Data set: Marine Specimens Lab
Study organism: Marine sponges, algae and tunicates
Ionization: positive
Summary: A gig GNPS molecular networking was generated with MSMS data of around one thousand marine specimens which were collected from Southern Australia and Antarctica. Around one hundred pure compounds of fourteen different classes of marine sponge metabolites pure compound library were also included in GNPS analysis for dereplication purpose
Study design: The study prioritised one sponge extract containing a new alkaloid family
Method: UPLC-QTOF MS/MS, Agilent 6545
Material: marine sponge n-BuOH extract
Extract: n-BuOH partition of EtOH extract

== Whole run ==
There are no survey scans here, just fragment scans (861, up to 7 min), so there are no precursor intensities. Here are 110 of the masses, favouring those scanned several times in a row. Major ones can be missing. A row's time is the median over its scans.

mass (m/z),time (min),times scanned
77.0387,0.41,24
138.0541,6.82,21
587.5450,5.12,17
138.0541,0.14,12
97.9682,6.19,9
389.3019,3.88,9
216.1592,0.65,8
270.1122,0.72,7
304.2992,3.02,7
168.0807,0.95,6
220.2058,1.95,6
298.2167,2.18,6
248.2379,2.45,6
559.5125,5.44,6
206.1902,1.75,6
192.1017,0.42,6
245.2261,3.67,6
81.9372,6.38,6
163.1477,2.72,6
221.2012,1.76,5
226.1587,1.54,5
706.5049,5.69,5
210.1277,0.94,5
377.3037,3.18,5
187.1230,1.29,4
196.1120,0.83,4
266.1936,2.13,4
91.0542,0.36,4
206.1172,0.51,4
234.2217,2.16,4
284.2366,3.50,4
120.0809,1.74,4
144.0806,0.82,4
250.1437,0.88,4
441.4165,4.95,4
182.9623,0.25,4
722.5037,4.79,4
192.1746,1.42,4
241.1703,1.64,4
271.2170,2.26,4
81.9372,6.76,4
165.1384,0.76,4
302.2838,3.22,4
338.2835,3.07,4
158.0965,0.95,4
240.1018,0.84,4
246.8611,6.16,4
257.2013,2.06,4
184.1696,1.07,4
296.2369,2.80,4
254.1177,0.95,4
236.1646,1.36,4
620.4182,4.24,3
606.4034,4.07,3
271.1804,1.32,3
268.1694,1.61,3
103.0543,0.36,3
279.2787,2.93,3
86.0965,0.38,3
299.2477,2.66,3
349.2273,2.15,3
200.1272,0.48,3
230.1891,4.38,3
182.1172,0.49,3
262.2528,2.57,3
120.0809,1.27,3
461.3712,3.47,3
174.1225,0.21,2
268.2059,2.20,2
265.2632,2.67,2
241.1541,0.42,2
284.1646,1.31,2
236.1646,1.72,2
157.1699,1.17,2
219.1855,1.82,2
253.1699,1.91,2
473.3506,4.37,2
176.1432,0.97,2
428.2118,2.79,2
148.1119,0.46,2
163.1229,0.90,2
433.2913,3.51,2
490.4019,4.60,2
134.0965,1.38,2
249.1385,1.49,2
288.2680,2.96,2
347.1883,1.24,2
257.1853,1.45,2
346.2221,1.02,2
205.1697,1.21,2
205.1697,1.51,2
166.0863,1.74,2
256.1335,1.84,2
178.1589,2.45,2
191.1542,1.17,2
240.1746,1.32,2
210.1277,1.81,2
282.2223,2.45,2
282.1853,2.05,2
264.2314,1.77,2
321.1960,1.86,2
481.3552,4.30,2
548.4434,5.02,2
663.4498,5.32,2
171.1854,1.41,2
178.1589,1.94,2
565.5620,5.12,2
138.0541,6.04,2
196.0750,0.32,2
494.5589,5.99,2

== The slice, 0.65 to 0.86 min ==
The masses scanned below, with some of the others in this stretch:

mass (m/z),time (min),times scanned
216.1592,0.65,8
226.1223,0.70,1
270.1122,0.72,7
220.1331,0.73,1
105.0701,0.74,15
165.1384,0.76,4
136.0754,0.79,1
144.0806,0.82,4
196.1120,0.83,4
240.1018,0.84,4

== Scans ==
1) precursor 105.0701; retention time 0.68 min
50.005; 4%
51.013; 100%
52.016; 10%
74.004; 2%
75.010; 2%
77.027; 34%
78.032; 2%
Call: Tentative composition C8H9+. Some main peaks are unassigned, so the spectrum may be mixed.

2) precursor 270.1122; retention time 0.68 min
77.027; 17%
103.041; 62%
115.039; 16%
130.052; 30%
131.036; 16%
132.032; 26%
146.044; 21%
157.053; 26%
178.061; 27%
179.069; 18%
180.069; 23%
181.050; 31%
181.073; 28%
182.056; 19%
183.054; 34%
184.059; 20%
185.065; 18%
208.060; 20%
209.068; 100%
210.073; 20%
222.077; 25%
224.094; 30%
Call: Tentative composition C16H16NO3+. A better scan would help confirm this. Some main peaks are unassigned, so the spectrum may be mixed.

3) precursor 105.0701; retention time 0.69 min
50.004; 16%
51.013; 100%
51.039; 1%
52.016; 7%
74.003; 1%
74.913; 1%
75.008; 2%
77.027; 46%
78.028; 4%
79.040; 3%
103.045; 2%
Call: Tentative composition C8H9+. Some main peaks are unassigned, so the spectrum may be mixed.

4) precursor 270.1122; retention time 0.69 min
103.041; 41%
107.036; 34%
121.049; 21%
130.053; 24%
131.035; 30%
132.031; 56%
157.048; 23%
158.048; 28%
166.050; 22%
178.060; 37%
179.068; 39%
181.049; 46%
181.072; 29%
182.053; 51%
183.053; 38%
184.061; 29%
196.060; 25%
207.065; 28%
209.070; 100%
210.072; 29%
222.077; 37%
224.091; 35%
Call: Tentative composition C16H16NO3+. A better scan would help confirm this. Some main peaks are unassigned, so the spectrum may be mixed.

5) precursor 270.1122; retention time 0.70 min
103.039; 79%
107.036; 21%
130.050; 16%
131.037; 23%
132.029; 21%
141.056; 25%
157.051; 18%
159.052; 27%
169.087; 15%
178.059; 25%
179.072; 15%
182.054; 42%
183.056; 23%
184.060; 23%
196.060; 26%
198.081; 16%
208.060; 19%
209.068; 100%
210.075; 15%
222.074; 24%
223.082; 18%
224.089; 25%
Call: Tentative composition C16H16NO3+. A better scan would help confirm this. Some main peaks are unassigned, so the spectrum may be mixed.

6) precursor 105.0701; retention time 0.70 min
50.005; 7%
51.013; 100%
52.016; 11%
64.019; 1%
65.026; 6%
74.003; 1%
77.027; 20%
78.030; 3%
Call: Tentative composition C8H9+. Some main peaks are unassigned, so the spectrum may be mixed.

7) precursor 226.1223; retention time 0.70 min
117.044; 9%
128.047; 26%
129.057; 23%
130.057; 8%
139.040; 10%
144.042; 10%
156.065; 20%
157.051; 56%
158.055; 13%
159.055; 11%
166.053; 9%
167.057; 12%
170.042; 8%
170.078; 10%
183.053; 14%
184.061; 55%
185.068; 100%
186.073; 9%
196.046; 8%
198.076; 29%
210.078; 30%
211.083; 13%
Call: Tentative composition C15H16NO+. A better scan would help confirm this. Some main peaks are unassigned, so the spectrum may be mixed.

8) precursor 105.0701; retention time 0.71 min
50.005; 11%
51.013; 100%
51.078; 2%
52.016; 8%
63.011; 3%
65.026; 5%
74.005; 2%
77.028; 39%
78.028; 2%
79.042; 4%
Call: Tentative composition C8H9+. Some main peaks are unassigned, so the spectrum may be mixed.

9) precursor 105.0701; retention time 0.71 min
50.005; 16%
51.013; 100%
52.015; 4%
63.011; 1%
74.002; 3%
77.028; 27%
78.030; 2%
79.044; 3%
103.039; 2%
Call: Tentative composition C8H9+. Some main peaks are unassigned, so the spectrum may be mixed.

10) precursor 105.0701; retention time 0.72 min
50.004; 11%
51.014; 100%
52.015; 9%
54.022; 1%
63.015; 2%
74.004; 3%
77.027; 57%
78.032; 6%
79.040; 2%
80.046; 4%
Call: Tentative composition C8H9+. Some main peaks are unassigned, so the spectrum may be mixed.

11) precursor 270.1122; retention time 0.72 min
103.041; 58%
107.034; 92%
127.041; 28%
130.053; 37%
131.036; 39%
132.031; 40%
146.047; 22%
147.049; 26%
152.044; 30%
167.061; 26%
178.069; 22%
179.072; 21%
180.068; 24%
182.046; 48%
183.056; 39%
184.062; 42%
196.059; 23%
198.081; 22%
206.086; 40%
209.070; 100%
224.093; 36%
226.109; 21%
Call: Tentative composition C16H16NO3+. A better scan would help confirm this. Some main peaks are unassigned, so the spectrum may be mixed.

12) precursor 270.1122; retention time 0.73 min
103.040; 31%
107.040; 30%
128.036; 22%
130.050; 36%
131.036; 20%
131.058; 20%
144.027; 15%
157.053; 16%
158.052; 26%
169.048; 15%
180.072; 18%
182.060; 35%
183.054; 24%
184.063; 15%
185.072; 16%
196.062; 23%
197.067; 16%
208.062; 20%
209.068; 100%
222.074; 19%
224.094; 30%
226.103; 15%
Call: Tentative composition C16H16NO3+. A better scan would help confirm this. Some main peaks are unassigned, so the spectrum may be mixed.

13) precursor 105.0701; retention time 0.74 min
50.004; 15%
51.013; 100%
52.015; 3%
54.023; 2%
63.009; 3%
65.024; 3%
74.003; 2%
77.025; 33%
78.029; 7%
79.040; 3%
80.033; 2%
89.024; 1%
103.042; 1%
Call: Tentative composition C8H9+. Some main peaks are unassigned, so the spectrum may be mixed.

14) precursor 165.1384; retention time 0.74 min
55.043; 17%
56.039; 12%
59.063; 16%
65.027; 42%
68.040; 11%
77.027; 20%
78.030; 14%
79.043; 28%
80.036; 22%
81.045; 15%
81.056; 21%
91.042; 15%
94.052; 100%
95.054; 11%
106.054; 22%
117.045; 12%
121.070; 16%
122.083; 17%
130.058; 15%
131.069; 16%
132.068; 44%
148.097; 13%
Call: Tentative composition C10H17N2+. A better scan would help confirm this. (p = 0.73).
Peak assignments: 81.045 = C4H5N2+

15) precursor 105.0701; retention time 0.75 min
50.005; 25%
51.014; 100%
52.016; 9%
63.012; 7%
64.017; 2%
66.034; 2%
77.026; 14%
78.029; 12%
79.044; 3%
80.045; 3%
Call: Tentative composition C8H9+. Some main peaks are unassigned, so the spectrum may be mixed.

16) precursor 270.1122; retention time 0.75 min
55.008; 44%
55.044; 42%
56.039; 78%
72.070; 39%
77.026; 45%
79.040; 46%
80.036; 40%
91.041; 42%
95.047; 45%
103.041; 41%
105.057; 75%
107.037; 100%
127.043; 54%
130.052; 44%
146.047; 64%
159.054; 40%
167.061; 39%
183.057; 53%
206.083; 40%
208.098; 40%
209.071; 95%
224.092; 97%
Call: Tentative composition C16H16NO3+. A better scan would help confirm this. Some main peaks are unassigned, so the spectrum may be mixed.

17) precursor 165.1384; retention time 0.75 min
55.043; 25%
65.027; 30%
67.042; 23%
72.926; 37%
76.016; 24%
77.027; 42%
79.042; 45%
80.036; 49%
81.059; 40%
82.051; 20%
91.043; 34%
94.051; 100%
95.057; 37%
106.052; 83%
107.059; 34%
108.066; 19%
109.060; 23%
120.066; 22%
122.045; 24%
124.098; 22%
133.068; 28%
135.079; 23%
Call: Tentative composition C10H17N2+. A better scan would help confirm this.

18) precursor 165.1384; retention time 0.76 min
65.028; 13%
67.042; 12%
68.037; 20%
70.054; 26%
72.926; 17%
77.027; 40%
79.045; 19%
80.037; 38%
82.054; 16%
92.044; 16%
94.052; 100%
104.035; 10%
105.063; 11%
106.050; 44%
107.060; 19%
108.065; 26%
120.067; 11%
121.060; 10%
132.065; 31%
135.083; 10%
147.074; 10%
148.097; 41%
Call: Tentative composition C10H17N2+. A better scan would help confirm this. Some main peaks are unassigned, so the spectrum may be mixed.

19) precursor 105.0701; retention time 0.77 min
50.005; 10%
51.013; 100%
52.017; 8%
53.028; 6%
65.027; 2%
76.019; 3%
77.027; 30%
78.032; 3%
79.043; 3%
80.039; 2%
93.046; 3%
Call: Tentative composition C8H9+. Some main peaks are unassigned, so the spectrum may be mixed.

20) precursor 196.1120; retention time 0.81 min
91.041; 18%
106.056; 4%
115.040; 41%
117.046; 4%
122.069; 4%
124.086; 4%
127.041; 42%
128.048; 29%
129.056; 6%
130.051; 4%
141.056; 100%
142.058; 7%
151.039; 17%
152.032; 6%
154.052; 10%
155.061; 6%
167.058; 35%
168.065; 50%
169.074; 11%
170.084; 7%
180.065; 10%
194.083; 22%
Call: Ion C14H14N+, likely [M+H]+ of C14H13N; structure open. A better scan would help confirm this. (p = 0.81).
Peak assignments: 128.048 = C9H6N+

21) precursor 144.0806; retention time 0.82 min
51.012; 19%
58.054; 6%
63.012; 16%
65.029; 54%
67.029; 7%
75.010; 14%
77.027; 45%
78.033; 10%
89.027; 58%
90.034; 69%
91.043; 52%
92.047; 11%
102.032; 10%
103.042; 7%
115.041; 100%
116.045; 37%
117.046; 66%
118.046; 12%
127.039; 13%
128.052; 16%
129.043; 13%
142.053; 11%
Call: Ion formula C10H10N+; adduct and structure open. (p = 0.95). Class: Indoles and derivatives. A better scan would help confirm this.
Peak assignments: 102.032 = C7H4N+; 90.034 = C6H4N+

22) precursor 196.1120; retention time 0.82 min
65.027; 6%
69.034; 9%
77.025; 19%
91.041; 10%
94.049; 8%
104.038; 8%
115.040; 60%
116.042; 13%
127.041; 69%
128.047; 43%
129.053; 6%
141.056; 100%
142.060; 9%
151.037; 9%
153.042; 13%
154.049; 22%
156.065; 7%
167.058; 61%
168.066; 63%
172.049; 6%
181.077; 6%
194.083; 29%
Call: Ion C14H14N+, likely [M+H]+ of C14H13N; structure open. A better scan would help confirm this. (p = 0.81)

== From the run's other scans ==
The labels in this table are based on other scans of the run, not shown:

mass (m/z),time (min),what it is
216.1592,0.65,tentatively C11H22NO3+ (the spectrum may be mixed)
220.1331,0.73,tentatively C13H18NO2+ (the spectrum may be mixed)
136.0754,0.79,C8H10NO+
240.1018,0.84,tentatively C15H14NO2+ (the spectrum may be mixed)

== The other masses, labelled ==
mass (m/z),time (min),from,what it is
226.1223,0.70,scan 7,tentatively C15H16NO+ (the spectrum may be mixed)
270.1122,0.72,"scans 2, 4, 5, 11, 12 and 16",tentatively C16H16NO3+ (the spectrum may be mixed)
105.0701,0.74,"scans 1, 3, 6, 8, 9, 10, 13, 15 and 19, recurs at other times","tentatively C8H9+ (the spectrum may be mixed) (perhaps background, or a peak's tail)"
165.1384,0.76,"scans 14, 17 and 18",tentatively C10H17N2+
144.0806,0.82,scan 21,probably C10H10N+
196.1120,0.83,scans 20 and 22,probably C14H13N [M+H]+